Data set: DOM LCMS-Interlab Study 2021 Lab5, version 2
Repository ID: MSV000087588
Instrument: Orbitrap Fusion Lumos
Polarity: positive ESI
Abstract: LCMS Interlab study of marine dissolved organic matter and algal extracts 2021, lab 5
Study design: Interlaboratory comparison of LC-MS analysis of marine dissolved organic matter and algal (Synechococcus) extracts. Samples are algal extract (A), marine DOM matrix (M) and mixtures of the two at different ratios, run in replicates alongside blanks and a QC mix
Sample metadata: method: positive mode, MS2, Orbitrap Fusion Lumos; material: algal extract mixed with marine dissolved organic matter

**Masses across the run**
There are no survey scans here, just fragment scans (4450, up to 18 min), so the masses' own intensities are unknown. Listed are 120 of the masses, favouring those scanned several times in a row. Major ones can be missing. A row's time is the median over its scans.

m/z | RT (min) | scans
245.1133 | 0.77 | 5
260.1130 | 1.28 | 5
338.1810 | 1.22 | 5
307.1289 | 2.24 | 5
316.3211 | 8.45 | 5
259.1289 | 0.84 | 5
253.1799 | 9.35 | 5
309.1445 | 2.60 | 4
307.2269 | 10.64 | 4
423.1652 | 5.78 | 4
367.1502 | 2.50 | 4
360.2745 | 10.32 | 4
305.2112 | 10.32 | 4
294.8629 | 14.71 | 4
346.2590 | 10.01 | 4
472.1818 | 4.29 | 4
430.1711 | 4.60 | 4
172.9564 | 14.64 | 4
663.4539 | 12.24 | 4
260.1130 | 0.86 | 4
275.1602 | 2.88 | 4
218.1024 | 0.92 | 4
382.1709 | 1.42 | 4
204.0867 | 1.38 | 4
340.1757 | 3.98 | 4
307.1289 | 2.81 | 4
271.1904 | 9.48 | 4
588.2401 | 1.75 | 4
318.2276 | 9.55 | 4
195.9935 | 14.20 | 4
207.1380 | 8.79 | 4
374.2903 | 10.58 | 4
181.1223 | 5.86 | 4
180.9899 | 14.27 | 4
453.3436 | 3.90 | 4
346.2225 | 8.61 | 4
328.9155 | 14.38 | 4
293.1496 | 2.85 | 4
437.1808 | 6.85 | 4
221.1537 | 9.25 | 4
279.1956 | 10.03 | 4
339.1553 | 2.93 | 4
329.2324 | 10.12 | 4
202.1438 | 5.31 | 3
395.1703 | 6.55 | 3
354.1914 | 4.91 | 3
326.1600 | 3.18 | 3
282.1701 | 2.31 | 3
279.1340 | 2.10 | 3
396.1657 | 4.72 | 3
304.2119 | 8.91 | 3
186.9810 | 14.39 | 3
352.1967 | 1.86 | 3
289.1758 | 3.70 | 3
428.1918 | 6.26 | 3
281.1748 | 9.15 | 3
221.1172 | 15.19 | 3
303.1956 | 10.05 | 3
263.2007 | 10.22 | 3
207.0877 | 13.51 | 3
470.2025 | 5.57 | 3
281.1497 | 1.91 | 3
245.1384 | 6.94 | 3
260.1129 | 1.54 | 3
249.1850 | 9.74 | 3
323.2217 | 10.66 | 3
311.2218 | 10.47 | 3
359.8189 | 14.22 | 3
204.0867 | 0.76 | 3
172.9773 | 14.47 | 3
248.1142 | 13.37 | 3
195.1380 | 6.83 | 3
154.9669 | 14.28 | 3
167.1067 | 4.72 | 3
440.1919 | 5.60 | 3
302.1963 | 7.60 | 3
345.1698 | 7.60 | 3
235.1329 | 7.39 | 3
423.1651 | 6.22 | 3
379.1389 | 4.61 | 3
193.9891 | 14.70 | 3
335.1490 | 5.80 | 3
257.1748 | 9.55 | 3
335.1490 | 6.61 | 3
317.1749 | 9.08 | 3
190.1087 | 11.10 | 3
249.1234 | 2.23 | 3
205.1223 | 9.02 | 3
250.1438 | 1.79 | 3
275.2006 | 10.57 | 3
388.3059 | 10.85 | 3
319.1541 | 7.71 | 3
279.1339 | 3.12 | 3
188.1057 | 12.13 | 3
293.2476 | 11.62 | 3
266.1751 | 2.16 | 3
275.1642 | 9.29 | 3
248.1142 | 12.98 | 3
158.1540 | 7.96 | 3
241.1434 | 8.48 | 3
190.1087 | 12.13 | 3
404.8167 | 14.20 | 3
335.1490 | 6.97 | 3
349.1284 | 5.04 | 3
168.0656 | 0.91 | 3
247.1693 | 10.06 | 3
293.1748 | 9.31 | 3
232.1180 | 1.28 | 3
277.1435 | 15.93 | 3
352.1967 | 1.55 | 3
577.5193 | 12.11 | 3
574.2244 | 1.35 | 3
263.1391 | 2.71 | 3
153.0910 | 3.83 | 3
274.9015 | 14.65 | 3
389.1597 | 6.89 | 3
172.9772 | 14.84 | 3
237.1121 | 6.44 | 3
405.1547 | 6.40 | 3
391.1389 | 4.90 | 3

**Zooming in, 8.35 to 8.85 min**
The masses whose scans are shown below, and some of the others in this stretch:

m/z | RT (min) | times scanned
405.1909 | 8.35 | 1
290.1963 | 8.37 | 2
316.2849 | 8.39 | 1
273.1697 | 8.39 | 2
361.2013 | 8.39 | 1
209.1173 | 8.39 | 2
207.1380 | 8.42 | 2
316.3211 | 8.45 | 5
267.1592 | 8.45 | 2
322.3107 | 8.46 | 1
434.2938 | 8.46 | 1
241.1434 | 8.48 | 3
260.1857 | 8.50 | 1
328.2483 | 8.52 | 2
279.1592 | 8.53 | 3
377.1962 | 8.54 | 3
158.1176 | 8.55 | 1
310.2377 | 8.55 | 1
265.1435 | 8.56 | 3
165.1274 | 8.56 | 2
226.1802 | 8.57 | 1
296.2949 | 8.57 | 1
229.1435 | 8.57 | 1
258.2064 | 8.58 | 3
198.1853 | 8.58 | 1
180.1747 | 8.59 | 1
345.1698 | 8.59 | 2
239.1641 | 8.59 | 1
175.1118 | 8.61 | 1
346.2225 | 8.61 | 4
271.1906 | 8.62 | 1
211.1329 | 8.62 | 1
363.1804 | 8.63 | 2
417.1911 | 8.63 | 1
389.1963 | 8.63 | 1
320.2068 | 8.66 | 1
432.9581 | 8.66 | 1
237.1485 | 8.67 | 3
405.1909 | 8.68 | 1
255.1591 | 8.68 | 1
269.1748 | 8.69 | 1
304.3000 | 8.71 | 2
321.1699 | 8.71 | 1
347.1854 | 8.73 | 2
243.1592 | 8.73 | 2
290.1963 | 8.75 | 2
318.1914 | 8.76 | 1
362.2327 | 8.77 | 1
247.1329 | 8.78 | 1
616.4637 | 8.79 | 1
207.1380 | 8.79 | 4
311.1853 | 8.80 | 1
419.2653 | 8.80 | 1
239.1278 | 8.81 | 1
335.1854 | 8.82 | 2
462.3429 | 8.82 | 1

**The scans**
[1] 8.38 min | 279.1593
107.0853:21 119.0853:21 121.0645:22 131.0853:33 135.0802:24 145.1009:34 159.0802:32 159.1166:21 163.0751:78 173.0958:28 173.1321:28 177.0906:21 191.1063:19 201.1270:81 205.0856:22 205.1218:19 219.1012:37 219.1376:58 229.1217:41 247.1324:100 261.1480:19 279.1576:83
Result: Ion formula C16H23O4+; adduct and structure open. Estimated probability 1.00.
Peaks: 107.0853 C8H11+ loss of C8H12O4 | 119.0853 C9H11+ loss of C7H12O4 | 121.0645 C8H9O+ loss of C8H14O3 | 131.0853 C10H11+ loss of C6H12O4 | 135.0802 C9H11O+ loss of C7H12O3 | 145.1009 C11H13+ loss of C5H10O4 | 159.0802 C11H11O+ loss of C5H12O3 | 159.1166 C12H15+ loss of C4H8O4 | 163.0751 C10H11O2+ loss of C6H12O2 | 173.0958 C12H13O+ loss of C4H10O3 | 173.1321 C13H17+ loss of C3H6O4 | 177.0906 C11H13O2+ loss of C5H10O2 | 191.1063 C12H15O2+ loss of C4H8O2 | 201.1270 C14H17O+ loss of C2H6O3 | 205.0856 C12H13O3+ loss of C4H10O | 205.1218 C13H17O2+ loss of C3H6O2 | 219.1012 C13H15O3+ loss of C3H8O | 219.1376 C14H19O2+ loss of C2H4O2 | 229.1217 C15H17O2+ | 247.1324 C15H19O3+ loss of CH4O | 261.1480 C16H21O3+ loss of H2O | 279.1576 C16H23O4+ (precursor)

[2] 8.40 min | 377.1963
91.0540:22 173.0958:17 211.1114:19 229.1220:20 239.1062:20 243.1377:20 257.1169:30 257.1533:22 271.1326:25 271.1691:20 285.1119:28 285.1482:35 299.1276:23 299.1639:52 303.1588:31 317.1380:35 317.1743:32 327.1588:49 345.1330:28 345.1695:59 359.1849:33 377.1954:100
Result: C21H29O6+; most likely C21H28O6 as [M+H]+. No structure assigned. Estimated probability 0.87.
Peaks: 91.0540 C7H7+ | 173.0958 C12H13O+ | 211.1114 C15H15O+ loss of C6H14O5 | 229.1220 C15H17O2+ loss of C6H12O4 | 243.1377 C16H19O2+ loss of C5H10O4 | 257.1169 C16H17O3+ loss of C5H12O3 | 257.1533 C17H21O2+ loss of C4H8O4 | 271.1326 C17H19O3+ loss of C4H10O3 | 271.1691 C18H23O2+ loss of C3H6O4 | 285.1482 C18H21O3+ loss of C3H8O3 | 299.1276 C18H19O4+ | 299.1639 C19H23O3+ loss of C2H6O3 | 303.1588 C18H23O4+ loss of C3H6O2 | 317.1380 C18H21O5+ loss of C3H8O | 317.1743 C19H25O4+ loss of C2H4O2 | 327.1588 C20H23O4+ | 345.1695 C20H25O5+ loss of CH4O | 359.1849 C21H27O5+ loss of H2O | 377.1954 C21H29O6+ (precursor)

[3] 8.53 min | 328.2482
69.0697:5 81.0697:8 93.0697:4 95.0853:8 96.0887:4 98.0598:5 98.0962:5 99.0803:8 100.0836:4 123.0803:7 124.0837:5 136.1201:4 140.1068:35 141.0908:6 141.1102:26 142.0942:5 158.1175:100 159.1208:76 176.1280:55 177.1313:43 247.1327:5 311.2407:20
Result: Likely CC(C)CC1NC(=O)CCCCCCCC(C)OC(=O)CC1O or a close isomer (C18H33NO4, [M+H]+). Estimated probability 0.74.
Peaks: 69.0697 C5H9+ | 81.0697 C6H9+ | 95.0853 C7H11+ | 98.0598 C5H8NO+ | 98.0962 C6H12N+ | 99.0803 C6H11O+ | 123.0803 C8H11O+ | 140.1068 C8H14NO+ loss of C10H20O3 | 141.0908 C8H13O2+ loss of C10H21NO2 | 158.1175 C8H16NO2+ loss of C10H18O2 | 176.1280 C8H18NO3+ loss of C10H16O
Candidates for C18H33NO4 [M+H]+, with the chance of each: CC(C)CC1NC(=O)CCCCCCCC(C)OC(=O)CC1O, p=0.19 | other, p=0.81

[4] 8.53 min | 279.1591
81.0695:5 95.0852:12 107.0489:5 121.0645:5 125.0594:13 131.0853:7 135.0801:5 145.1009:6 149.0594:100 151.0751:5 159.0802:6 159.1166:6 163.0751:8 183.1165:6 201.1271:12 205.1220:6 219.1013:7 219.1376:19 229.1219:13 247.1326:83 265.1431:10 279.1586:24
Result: Ion formula C16H23O4+; adduct and structure open. Estimated probability 1.00.
Peaks: 81.0695 C6H9+ loss of C10H14O4 | 95.0852 C7H11+ loss of C9H12O4 | 107.0489 C7H7O+ loss of C9H16O3 | 121.0645 C8H9O+ loss of C8H14O3 | 125.0594 C7H9O2+ loss of C9H14O2 | 131.0853 C10H11+ loss of C6H12O4 | 135.0801 C9H11O+ loss of C7H12O3 | 145.1009 C11H13+ loss of C5H10O4 | 149.0594 C9H9O2+ loss of C7H14O2 | 151.0751 C9H11O2+ loss of C7H12O2 | 159.0802 C11H11O+ loss of C5H12O3 | 159.1166 C12H15+ loss of C4H8O4 | 163.0751 C10H11O2+ loss of C6H12O2 | 183.1165 C14H15+ | 201.1271 C14H17O+ loss of C2H6O3 | 205.1220 C13H17O2+ loss of C3H6O2 | 219.1013 C13H15O3+ loss of C3H8O | 219.1376 C14H19O2+ loss of C2H4O2 | 229.1219 C15H17O2+ | 247.1326 C15H19O3+ loss of CH4O | 265.1431 C15H21O4+ loss of CH2 | 279.1586 C16H23O4+ (precursor)

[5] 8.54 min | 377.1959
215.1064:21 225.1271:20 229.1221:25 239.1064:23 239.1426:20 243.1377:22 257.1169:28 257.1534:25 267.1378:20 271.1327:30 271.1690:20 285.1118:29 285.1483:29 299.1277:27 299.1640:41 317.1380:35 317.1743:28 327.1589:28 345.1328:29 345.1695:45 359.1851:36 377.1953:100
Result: C21H29O6+; most likely C21H28O6 as [M+H]+. No structure assigned. Estimated probability 0.87.
Peaks: 215.1064 C14H15O2+ loss of C7H14O4 | 225.1271 C16H17O+ loss of C5H12O5 | 229.1221 C15H17O2+ loss of C6H12O4 | 239.1426 C17H19O+ loss of C4H10O5 | 243.1377 C16H19O2+ loss of C5H10O4 | 257.1169 C16H17O3+ loss of C5H12O3 | 257.1534 C17H21O2+ loss of C4H8O4 | 267.1378 C18H19O2+ | 271.1327 C17H19O3+ loss of C4H10O3 | 271.1690 C18H23O2+ loss of C3H6O4 | 285.1483 C18H21O3+ loss of C3H8O3 | 299.1277 C18H19O4+ | 299.1640 C19H23O3+ loss of C2H6O3 | 317.1380 C18H21O5+ loss of C3H8O | 317.1743 C19H25O4+ loss of C2H4O2 | 327.1589 C20H23O4+ | 345.1695 C20H25O5+ loss of CH4O | 359.1851 C21H27O5+ loss of H2O | 377.1953 C21H29O6+ (precursor)

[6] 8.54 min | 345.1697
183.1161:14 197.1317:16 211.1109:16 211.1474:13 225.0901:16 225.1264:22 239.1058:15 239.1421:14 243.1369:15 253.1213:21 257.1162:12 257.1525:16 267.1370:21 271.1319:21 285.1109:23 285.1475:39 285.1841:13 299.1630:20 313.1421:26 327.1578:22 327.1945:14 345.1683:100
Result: Ion formula C20H25O5+; adduct and structure open. Estimated probability 1.00.
Peaks: 183.1161 C14H15+ loss of C6H10O5 | 197.1317 C15H17+ loss of C5H8O5 | 211.1109 C15H15O+ loss of C5H10O4 | 211.1474 C16H19+ loss of C4H6O5 | 225.0901 C15H13O2+ loss of C5H12O3 | 225.1264 C16H17O+ loss of C4H8O4 | 239.1058 C16H15O2+ loss of C4H10O3 | 239.1421 C17H19O+ loss of C3H6O4 | 243.1369 C16H19O2+ loss of C4H6O3 | 253.1213 C17H17O2+ loss of C3H8O3 | 257.1162 C16H17O3+ loss of C4H8O2 | 257.1525 C17H21O2+ loss of C3H4O3 | 267.1370 C18H19O2+ loss of C2H6O3 | 271.1319 C17H19O3+ loss of C3H6O2 | 285.1109 C17H17O4+ loss of C3H8O | 285.1475 C18H21O3+ loss of C2H4O2 | 299.1630 C19H23O3+ loss of CH2O2 | 313.1421 C19H21O4+ loss of CH4O | 327.1578 C20H23O4+ loss of H2O | 345.1683 C20H25O5+ (precursor)

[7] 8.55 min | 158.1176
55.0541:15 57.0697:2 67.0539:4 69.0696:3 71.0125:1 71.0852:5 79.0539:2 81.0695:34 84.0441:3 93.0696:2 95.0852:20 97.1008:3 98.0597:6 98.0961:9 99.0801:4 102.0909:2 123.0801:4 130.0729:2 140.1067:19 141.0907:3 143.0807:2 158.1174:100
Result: Ion formula C8H16NO2+; adduct and structure open. Estimated probability 1.00.
Peaks: 55.0541 C4H7+ loss of C4H9NO2 | 57.0697 C4H9+ loss of C4H7NO2 | 67.0539 C5H7+ loss of C3H9NO2 | 69.0696 C5H9+ loss of C3H7NO2 | 71.0125 C3H3O2+ loss of C5H13N | 71.0852 C5H11+ loss of C3H5NO2 | 79.0539 C6H7+ | 81.0695 C6H9+ loss of C2H7NO2 | 84.0441 C4H6NO+ loss of C4H10O | 93.0696 C7H9+ | 95.0852 C7H11+ loss of CH5NO2 | 97.1008 C7H13+ loss of CH3NO2 | 98.0597 C5H8NO+ loss of C3H8O | 98.0961 C6H12N+ loss of C2H4O2 | 99.0801 C6H11O+ loss of C2H5NO | 102.0909 C5H12NO+ loss of C3H4O | 123.0801 C8H11O+ loss of H2O + NH3 | 140.1067 C8H14NO+ loss of H2O | 141.0907 C8H13O2+ loss of NH3 | 158.1174 C8H16NO2+ (precursor)

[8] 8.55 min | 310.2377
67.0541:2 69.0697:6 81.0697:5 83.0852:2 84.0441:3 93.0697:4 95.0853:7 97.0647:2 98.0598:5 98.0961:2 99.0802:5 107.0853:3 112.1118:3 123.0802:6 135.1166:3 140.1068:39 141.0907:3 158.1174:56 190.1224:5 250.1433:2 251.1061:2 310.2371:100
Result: Appears at about the same time as scan 3, and the two masses fit one molecule, C18H33NO4, as [M+H]+ there and [M+H-H2O]+ here. The ion is then C18H32NO3+.
Peaks: 69.0697 C5H9+ | 81.0697 C6H9+ | 84.0441 C4H6NO+ | 93.0697 C7H9+ | 95.0853 C7H11+ | 98.0598 C5H8NO+ | 99.0802 C6H11O+ | 107.0853 C8H11+ | 112.1118 C7H14N+ loss of C11H18O3 | 123.0802 C8H11O+ loss of C10H21NO2 | 135.1166 C10H15+ loss of C8H17NO3 | 140.1068 C8H14NO+ loss of C10H18O2 | 141.0907 C8H13O2+ loss of C10H19NO | 158.1174 C8H16NO2+ loss of C10H16O | 310.2371 C18H32NO3+ (precursor)

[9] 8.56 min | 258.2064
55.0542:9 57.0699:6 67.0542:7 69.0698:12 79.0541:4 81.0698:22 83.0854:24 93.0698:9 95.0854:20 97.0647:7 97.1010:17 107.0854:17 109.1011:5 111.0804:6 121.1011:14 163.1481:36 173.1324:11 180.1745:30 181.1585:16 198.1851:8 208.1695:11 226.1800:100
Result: Ion formula C14H28NO3+; adduct and structure open. Estimated probability 1.00. Class: Fatty Acyls.
Peaks: 55.0542 C4H7+ | 57.0699 C4H9+ | 67.0542 C5H7+ loss of C9H21NO3 | 69.0698 C5H9+ loss of C9H19NO3 | 79.0541 C6H7+ | 81.0698 C6H9+ loss of C8H19NO3 | 83.0854 C6H11+ loss of C8H17NO3 | 93.0698 C7H9+ | 95.0854 C7H11+ loss of C7H17NO3 | 97.0647 C6H9O+ loss of C8H19NO2 | 97.1010 C7H13+ loss of C7H15NO3 | 107.0854 C8H11+ | 109.1011 C8H13+ loss of C6H15NO3 | 111.0804 C7H11O+ loss of C7H17NO2 | 121.1011 C9H13+ | 163.1481 C12H19+ | 173.1324 C13H17+ | 180.1745 C12H22N+ loss of C2H6O3 | 181.1585 C12H21O+ loss of C2H7NO2 | 198.1851 C12H24NO+ loss of C2H4O2 | 208.1695 C13H22NO+ | 226.1800 C13H24NO2+ loss of CH4O

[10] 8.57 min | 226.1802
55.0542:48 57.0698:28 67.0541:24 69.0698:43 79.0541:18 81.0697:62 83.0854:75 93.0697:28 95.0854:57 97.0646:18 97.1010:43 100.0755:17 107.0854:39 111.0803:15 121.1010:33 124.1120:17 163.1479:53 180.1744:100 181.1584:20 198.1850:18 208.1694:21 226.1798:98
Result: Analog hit: FA 13:1;O2 | [M+H-H2O]+ | delta -0.9840 | +HN -O. Ion formula C13H24NO2+. Most simply O replaced by NH (such as acid to amide), position undetermined. The link is tentative.
Peaks: 55.0542 C4H7+ loss of C9H17NO2 | 57.0698 C4H9+ loss of C9H15NO2 | 67.0541 C5H7+ loss of C8H17NO2 | 69.0698 C5H9+ loss of C8H15NO2 | 79.0541 C6H7+ loss of C7H17NO2 | 81.0697 C6H9+ loss of C7H15NO2 | 83.0854 C6H11+ loss of C7H13NO2 | 93.0697 C7H9+ loss of C6H15NO2 | 95.0854 C7H11+ loss of C6H13NO2 | 97.0646 C6H9O+ loss of C7H15NO | 97.1010 C7H13+ loss of C6H11NO2 | 100.0755 C5H10NO+ loss of C8H14O | 107.0854 C8H11+ loss of C5H13NO2 | 111.0803 C7H11O+ loss of C6H13NO | 121.1010 C9H13+ loss of C4H11NO2 | 124.1120 C8H14N+ loss of C5H10O2 | 163.1479 C12H19+ loss of CH5NO2 | 180.1744 C12H22N+ loss of CH2O2 | 181.1584 C12H21O+ loss of CH3NO | 226.1798 C13H24NO2+ (precursor)

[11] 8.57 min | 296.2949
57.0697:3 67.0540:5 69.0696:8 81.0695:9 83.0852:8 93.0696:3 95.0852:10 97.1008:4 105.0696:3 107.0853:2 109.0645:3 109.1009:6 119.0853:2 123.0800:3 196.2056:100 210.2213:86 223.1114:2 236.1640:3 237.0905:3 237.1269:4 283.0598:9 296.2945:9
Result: C19H38NO+; most likely C19H37NO as [M+H]+. No structure assigned. Estimated probability 0.83.
Peaks: 67.0540 C5H7+ | 69.0696 C5H9+ | 81.0695 C6H9+ | 83.0852 C6H11+ | 95.0852 C7H11+ | 97.1008 C7H13+ loss of C12H25NO | 109.1009 C8H13+ loss of C11H25NO | 196.2056 C13H26N+ loss of C6H12O | 210.2213 C14H28N+ loss of C5H10O | 296.2945 C19H38NO+ (precursor)

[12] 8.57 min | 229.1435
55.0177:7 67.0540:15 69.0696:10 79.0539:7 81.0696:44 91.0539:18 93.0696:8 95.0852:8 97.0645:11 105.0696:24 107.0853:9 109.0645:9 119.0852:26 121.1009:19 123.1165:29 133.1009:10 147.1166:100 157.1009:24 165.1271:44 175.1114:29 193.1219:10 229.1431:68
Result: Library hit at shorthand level: FA 12:2;O2 | C12H20O4 | [M+H]+. The places of the oxygens and of any double bond are not determined. Class: fatty acid.
Peaks: 55.0177 C3H3O+ loss of C9H18O3 | 67.0540 C5H7+ loss of C7H14O4 | 69.0696 C5H9+ loss of C7H12O4 | 79.0539 C6H7+ loss of C6H14O4 | 81.0696 C6H9+ loss of C6H12O4 | 91.0539 C7H7+ | 93.0696 C7H9+ loss of C5H12O4 | 95.0852 C7H11+ loss of C5H10O4 | 97.0645 C6H9O+ loss of C6H12O3 | 105.0696 C8H9+ | 107.0853 C8H11+ loss of C4H10O4 | 109.0645 C7H9O+ loss of C5H12O3 | 119.0852 C9H11+ | 121.1009 C9H13+ loss of C3H8O4 | 123.1165 C9H15+ loss of C3H6O4 | 133.1009 C10H13+ | 147.1166 C11H15+ | 157.1009 C12H13+ | 165.1271 C11H17O+ loss of CH2O2 + H2O | 175.1114 C12H15O+ loss of 3 H2O | 193.1219 C12H17O2+ loss of 2 H2O | 229.1431 C12H21O4+ (precursor)

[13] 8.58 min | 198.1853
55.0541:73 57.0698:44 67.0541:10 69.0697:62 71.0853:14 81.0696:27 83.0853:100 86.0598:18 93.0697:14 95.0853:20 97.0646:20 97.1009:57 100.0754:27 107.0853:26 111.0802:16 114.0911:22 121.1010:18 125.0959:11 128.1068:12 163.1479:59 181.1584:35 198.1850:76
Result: Ion formula C12H24NO+; adduct and structure open. Estimated probability 1.00. Class: Fatty Acyls.
Peaks: 55.0541 C4H7+ loss of C8H17NO | 57.0698 C4H9+ loss of C8H15NO | 67.0541 C5H7+ loss of C7H17NO | 69.0697 C5H9+ loss of C7H15NO | 71.0853 C5H11+ loss of C7H13NO | 81.0696 C6H9+ loss of C6H15NO | 83.0853 C6H11+ loss of C6H13NO | 86.0598 C4H8NO+ loss of C8H16 | 93.0697 C7H9+ | 95.0853 C7H11+ loss of C5H13NO | 97.0646 C6H9O+ loss of C6H15N | 97.1009 C7H13+ loss of C5H11NO | 100.0754 C5H10NO+ loss of C7H14 | 107.0853 C8H11+ | 111.0802 C7H11O+ loss of C5H13N | 114.0911 C6H12NO+ loss of C6H12 | 121.1010 C9H13+ | 125.0959 C8H13O+ loss of C4H11N | 128.1068 C7H14NO+ loss of C5H10 | 163.1479 C12H19+ loss of H2O + NH3 | 181.1584 C12H21O+ loss of NH3 | 198.1850 C12H24NO+ (precursor)

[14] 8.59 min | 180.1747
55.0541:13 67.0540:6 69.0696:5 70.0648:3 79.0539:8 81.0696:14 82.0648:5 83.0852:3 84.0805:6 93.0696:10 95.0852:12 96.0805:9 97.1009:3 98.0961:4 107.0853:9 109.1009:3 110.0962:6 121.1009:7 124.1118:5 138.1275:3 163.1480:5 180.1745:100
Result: Ion formula C12H22N+; adduct and structure open. Estimated probability 1.00.
Peaks: 55.0541 C4H7+ loss of C8H15N | 67.0540 C5H7+ loss of C7H15N | 69.0696 C5H9+ loss of C7H13N | 70.0648 C4H8N+ loss of C8H14 | 79.0539 C6H7+ loss of C6H15N | 81.0696 C6H9+ loss of C6H13N | 82.0648 C5H8N+ loss of C7H14 | 83.0852 C6H11+ loss of C6H11N | 84.0805 C5H10N+ loss of C7H12 | 93.0696 C7H9+ loss of C5H13N | 95.0852 C7H11+ loss of C5H11N | 96.0805 C6H10N+ loss of C6H12 | 97.1009 C7H13+ loss of C5H9N | 98.0961 C6H12N+ loss of C6H10 | 107.0853 C8H11+ loss of C4H11N | 109.1009 C8H13+ loss of C4H9N | 110.0962 C7H12N+ loss of C5H10 | 121.1009 C9H13+ loss of C3H9N | 124.1118 C8H14N+ loss of C4H8 | 138.1275 C9H16N+ loss of C3H6 | 163.1480 C12H19+ loss of NH3 | 180.1745 C12H22N+ (precursor)

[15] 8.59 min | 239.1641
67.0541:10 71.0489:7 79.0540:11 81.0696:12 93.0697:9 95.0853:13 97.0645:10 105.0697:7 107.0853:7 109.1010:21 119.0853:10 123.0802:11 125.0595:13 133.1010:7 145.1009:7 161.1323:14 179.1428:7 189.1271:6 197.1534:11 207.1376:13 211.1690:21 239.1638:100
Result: Ion formula C14H23O3+; adduct and structure open. Estimated probability 0.98.
Peaks: 67.0541 C5H7+ loss of C9H16O3 | 71.0489 C4H7O+ loss of C10H16O2 | 79.0540 C6H7+ loss of C8H16O3 | 81.0696 C6H9+ loss of C8H14O3 | 93.0697 C7H9+ loss of C7H14O3 | 95.0853 C7H11+ loss of C7H12O3 | 97.0645 C6H9O+ loss of C8H14O2 | 105.0697 C8H9+ loss of C6H14O3 | 107.0853 C8H11+ loss of C6H12O3 | 109.1010 C8H13+ loss of C6H10O3 | 119.0853 C9H11+ loss of C5H12O3 | 123.0802 C8H11O+ loss of C6H12O2 | 125.0595 C7H9O2+ loss of C7H14O | 133.1010 C10H13+ loss of C4H10O3 | 145.1009 C11H13+ | 161.1323 C12H17+ loss of C2H6O3 | 179.1428 C12H19O+ loss of C2H4O2 | 189.1271 C13H17O+ | 197.1534 C12H21O2+ loss of C2H2O | 207.1376 C13H19O2+ loss of CH4O | 211.1690 C13H23O2+ loss of CO | 239.1638 C14H23O3+ (precursor)

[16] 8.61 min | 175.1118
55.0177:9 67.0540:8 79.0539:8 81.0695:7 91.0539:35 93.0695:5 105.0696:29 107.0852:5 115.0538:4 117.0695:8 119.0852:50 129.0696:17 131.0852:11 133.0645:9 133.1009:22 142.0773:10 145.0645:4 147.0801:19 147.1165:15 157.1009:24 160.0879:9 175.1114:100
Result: Ion formula C12H15O+; adduct and structure open. Estimated probability 1.00.
Peaks: 55.0177 C3H3O+ loss of C9H12 | 67.0540 C5H7+ loss of C7H8O | 79.0539 C6H7+ loss of C6H8O | 81.0695 C6H9+ loss of C6H6O | 91.0539 C7H7+ loss of C5H8O | 93.0695 C7H9+ loss of C5H6O | 105.0696 C8H9+ loss of C4H6O | 107.0852 C8H11+ loss of C4H4O | 115.0538 C9H7+ loss of C3H8O | 117.0695 C9H9+ loss of C3H6O | 119.0852 C9H11+ loss of C3H4O | 129.0696 C10H9+ loss of C2H6O | 131.0852 C10H11+ loss of C2H4O | 133.0645 C9H9O+ loss of C3H6 | 133.1009 C10H13+ loss of C2H2O | 142.0773 C11H10+• | 145.0645 C10H9O+ loss of C2H6 | 147.0801 C10H11O+ loss of C2H4 | 147.1165 C11H15+ loss of CO | 157.1009 C12H13+ loss of H2O | 160.0879 C11H12O+• | 175.1114 C12H15O+ (precursor)

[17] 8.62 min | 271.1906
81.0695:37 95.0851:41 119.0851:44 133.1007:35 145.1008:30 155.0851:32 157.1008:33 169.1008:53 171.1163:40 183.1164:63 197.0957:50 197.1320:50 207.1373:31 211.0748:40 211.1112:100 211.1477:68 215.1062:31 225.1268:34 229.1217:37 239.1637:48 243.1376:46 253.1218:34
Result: Best ion formula, uncertain: C15H27O4+. This ion alone may not settle the call. Estimated probability 0.68.
Peaks: 81.0695 C6H9+ loss of C9H18O4 | 95.0851 C7H11+ loss of C8H16O4 | 119.0851 C9H11+ | 133.1007 C10H13+ | 145.1008 C11H13+ | 155.0851 C12H11+ | 157.1008 C12H13+ | 169.1008 C13H13+ | 171.1163 C13H15+ | 183.1164 C14H15+ | 207.1373 C13H19O2+ | 239.1637 C14H23O3+ loss of CH4O

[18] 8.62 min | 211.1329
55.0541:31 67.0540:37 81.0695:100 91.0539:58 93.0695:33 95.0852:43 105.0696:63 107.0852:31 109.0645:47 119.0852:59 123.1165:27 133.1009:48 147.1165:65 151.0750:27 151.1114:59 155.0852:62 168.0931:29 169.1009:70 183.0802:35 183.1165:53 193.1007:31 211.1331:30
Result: C12H19O3+; most likely C12H18O3 as [M+H]+. No structure assigned. Estimated probability 0.85.
Peaks: 55.0541 C4H7+ loss of C8H12O3 | 67.0540 C5H7+ loss of C7H12O3 | 81.0695 C6H9+ loss of C6H10O3 | 91.0539 C7H7+ loss of C5H12O3 | 93.0695 C7H9+ loss of C5H10O3 | 95.0852 C7H11+ loss of C5H8O3 | 105.0696 C8H9+ loss of C4H10O3 | 107.0852 C8H11+ loss of C4H8O3 | 109.0645 C7H9O+ loss of C5H10O2 | 119.0852 C9H11+ loss of C3H8O3 | 123.1165 C9H15+ loss of C3H4O3 | 133.1009 C10H13+ loss of C2H6O3 | 147.1165 C11H15+ loss of CH2O2 + H2O | 151.0750 C9H11O2+ loss of C3H8O | 151.1114 C10H15O+ loss of C2H4O2 | 211.1331 C12H19O3+ (precursor)
Candidates for C12H18O3 [M+H]+, with the chance of each: Jasmonic acid, CCC=CCC1C(=O)CCC1CC(=O)O, p=0.16 | other, p=0.84

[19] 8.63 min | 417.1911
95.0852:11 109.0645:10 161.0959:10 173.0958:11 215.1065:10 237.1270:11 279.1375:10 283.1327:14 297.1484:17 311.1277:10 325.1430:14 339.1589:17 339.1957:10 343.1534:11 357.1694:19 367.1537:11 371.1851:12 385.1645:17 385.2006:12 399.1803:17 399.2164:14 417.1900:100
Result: Best ion formula, uncertain: C23H29O7+. This ion alone may not settle the call. Estimated probability 0.75.
Peaks: 95.0852 C7H11+ | 109.0645 C7H9O+ | 161.0959 C11H13O+ | 173.0958 C12H13O+ | 215.1065 C14H15O2+ | 237.1270 C17H17O+ loss of C6H12O6 | 279.1375 C19H19O2+ loss of C4H10O5 | 283.1327 C18H19O3+ loss of C5H10O4 | 297.1484 C19H21O3+ loss of C4H8O4 | 311.1277 C19H19O4+ loss of C4H10O3 | 325.1430 C20H21O4+ loss of C3H8O3 | 339.1589 C21H23O4+ loss of C2H6O3 | 339.1957 C22H27O3+ loss of CH2O4 | 343.1534 C20H23O5+ loss of C3H6O2 | 357.1694 C21H25O5+ loss of C2H4O2 | 367.1537 C22H23O5+ | 371.1851 C22H27O5+ loss of CH2O2 | 385.1645 C22H25O6+ loss of CH4O | 399.1803 C23H27O6+ loss of H2O | 417.1900 C23H29O7+ (precursor)

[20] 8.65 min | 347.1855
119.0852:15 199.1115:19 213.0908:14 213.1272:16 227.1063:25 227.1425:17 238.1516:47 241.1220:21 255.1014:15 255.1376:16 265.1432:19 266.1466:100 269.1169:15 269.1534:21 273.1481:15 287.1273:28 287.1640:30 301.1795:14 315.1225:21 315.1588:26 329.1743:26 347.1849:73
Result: Ion formula C20H27O5+; adduct and structure open. Estimated probability 0.99.
Peaks: 119.0852 C9H11+ | 199.1115 C14H15O+ loss of C6H12O4 | 213.0908 C14H13O2+ loss of C6H14O3 | 213.1272 C15H17O+ loss of C5H10O4 | 227.1063 C15H15O2+ loss of C5H12O3 | 227.1425 C16H19O+ loss of C4H8O4 | 241.1220 C16H17O2+ loss of C4H10O3 | 255.1376 C17H19O2+ loss of C3H8O3 | 265.1432 C15H21O4+ loss of C5H6O | 269.1169 C17H17O3+ | 269.1534 C18H21O2+ loss of C2H6O3 | 273.1481 C17H21O3+ loss of C3H6O2 | 287.1273 C17H19O4+ loss of C3H8O | 287.1640 C18H23O3+ loss of C2H4O2 | 301.1795 C19H25O3+ loss of CH2O2 | 315.1588 C19H23O4+ loss of CH4O | 329.1743 C20H25O4+ loss of H2O | 347.1849 C20H27O5+ (precursor)

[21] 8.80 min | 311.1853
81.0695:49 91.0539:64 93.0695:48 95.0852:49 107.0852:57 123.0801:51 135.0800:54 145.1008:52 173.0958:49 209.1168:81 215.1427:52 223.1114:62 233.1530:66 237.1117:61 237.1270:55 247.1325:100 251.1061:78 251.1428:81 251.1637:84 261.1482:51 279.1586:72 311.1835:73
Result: C17H27O5+; most likely C17H26O5 as [M+H]+. No structure assigned. Estimated probability 0.78.
Peaks: 81.0695 C6H9+ | 91.0539 C7H7+ | 93.0695 C7H9+ | 95.0852 C7H11+ | 107.0852 C8H11+ | 123.0801 C8H11O+ loss of C9H16O4 | 135.0800 C9H11O+ loss of C8H16O4 | 145.1008 C11H13+ loss of C6H14O5 | 209.1168 C12H17O3+ loss of C5H10O2 | 215.1427 C15H19O+ | 223.1114 C16H15O+ | 233.1530 C15H21O2+ loss of C2H6O3 | 237.1117 C13H17O4+ loss of C4H10O | 247.1325 C15H19O3+ | 251.1637 C15H23O3+ loss of C2H4O2 | 261.1482 C16H21O3+ | 279.1586 C16H23O4+ loss of CH4O | 311.1835 C17H27O5+ (precursor)

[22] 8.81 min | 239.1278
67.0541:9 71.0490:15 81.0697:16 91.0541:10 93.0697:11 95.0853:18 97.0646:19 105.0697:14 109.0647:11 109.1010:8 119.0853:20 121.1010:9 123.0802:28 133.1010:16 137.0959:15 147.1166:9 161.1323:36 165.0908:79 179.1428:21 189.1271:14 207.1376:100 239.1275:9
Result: C13H19O4+; most likely C13H18O4 as [M+H]+. No structure assigned. Estimated probability 0.71.
Peaks: 67.0541 C5H7+ loss of C8H12O4 | 71.0490 C4H7O+ loss of C9H12O3 | 81.0697 C6H9+ loss of C7H10O4 | 91.0541 C7H7+ loss of C6H12O4 | 93.0697 C7H9+ loss of C6H10O4 | 95.0853 C7H11+ loss of C6H8O4 | 97.0646 C6H9O+ loss of C7H10O3 | 105.0697 C8H9+ loss of C5H10O4 | 109.0647 C7H9O+ loss of C6H10O3 | 109.1010 C8H13+ loss of C5H6O4 | 119.0853 C9H11+ loss of C4H8O4 | 121.1010 C9H13+ loss of C4H6O4 | 123.0802 C8H11O+ loss of C5H8O3 | 133.1010 C10H13+ loss of C3H6O4 | 137.0959 C9H13O+ loss of C4H6O3 | 147.1166 C11H15+ loss of C2H4O4 | 161.1323 C12H17+ loss of CH2O4 | 165.0908 C10H13O2+ loss of C3H6O2 | 239.1275 C13H19O4+ (precursor)

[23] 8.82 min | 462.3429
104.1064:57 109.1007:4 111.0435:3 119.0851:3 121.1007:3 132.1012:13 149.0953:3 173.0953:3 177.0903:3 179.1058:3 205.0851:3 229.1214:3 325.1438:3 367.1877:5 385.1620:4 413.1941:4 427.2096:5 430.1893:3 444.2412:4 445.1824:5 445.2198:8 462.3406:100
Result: Likely LDGCC 14:0, CCCCCCCCCCCCCC(=O)OCC(O)COC(OCC[N+](C)(C)C)C(=O)[O-] or a close isomer (C24H47NO7, [M+H]+). Estimated probability 0.71.
Peaks: 104.1064 C5H14NO+ | 109.1007 C8H13+ | 111.0435 C6H7O2+ | 119.0851 C9H11+ | 121.1007 C9H13+ | 132.1012 C6H14NO2+ | 149.0953 C10H13O+ | 173.0953 C12H13O+ | 177.0903 C11H13O2+ | 179.1058 C11H15O2+ | 205.0851 C12H13O3+ | 229.1214 C15H17O2+ | 462.3406 C24H48NO7+ (precursor)
Candidates for C24H47NO7 [M+H]+, with the chance of each: LDGCC 14:0, CCCCCCCCCCCCCC(=O)OCC(O)COC(OCC[N+](C)(C)C)C(=O)[O-], p=0.12 | other, p=0.88

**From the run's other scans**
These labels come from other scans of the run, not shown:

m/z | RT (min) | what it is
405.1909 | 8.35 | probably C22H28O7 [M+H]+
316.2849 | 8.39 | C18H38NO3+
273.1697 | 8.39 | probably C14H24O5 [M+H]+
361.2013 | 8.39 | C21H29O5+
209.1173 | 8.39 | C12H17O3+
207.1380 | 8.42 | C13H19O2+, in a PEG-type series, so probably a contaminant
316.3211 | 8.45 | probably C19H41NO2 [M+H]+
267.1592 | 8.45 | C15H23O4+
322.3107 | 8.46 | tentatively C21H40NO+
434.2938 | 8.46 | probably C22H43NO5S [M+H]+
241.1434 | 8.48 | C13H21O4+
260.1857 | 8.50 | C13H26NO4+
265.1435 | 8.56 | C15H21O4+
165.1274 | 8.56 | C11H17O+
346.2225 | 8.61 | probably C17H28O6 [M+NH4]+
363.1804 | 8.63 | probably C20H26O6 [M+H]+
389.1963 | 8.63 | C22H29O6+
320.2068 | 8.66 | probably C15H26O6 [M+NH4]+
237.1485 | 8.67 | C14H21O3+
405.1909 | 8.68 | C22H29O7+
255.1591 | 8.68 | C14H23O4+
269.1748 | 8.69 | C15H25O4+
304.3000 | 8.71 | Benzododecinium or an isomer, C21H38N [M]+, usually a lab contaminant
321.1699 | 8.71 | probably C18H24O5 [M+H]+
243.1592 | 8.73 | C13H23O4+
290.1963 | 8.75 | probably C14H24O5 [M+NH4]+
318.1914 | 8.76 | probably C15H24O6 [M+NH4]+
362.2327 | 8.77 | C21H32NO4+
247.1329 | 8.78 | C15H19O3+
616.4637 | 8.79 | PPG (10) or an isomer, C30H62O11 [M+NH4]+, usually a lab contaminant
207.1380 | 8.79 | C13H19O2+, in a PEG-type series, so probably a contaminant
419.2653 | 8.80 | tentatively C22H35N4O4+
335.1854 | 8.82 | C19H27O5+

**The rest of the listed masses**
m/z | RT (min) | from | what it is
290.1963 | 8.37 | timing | probably [M+NH4]+ of the molecule that gives 273.1697 (C14H24O5)
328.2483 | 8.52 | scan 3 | likely CC(C)CC1NC(=O)CCCCCCCC(C)OC(=O)CC1O or an isomer, C18H33NO4 [M+H]+
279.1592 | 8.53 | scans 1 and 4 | C16H23O4+
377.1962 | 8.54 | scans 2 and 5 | probably C21H28O6 [M+H]+
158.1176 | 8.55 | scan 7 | C8H16NO2+
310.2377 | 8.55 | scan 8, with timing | probably [M+H-H2O]+ of the molecule that gives 328.2483 (likely CC(C)CC1NC(=O)CCCCCCCC(C)OC(=O)CC1O or an isomer)
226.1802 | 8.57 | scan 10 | C13H24NO2+
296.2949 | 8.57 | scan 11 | probably C19H37NO [M+H]+
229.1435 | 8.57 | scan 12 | putatively FA 12:2;O2, C12H20O4 [M+H]+
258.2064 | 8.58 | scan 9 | C14H28NO3+
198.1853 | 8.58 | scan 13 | C12H24NO+
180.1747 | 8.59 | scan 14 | C12H22N+
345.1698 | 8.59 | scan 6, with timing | probably [M+H-H2O]+ of the molecule that gives 363.1804 (C20H26O6)
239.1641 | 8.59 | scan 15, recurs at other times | C14H23O3+ (perhaps background, or a peak's tail)
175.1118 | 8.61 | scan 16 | C12H15O+
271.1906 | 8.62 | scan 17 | tentatively C15H27O4+
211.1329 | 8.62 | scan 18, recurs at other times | probably C12H18O3 [M+H]+ (perhaps background, or a peak's tail)
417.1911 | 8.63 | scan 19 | tentatively C23H29O7+
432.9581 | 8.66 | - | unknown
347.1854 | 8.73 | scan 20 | C20H27O5+
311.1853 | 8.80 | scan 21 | probably C17H26O5 [M+H]+
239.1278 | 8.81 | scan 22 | probably C13H18O4 [M+H]+
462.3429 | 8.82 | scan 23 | likely LDGCC 14:0 or an isomer, C24H47NO7 [M+H]+

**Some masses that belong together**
- At 8.39 min, 2 masses probably come from one molecule, C14H24O5: 273.1697 [M+H]+ and 290.1963 [M+NH4]+.
- At 8.52 min, 2 masses probably come from one molecule, likely CC(C)CC1NC(=O)CCCCCCCC(C)OC(=O)CC1O or an isomer (C18H33NO4): 328.2483 [M+H]+ and 310.2377 [M+H-H2O]+.
- At 8.63 min, 2 masses probably come from one molecule, C20H26O6: 363.1804 [M+H]+ and 345.1698 [M+H-H2O]+.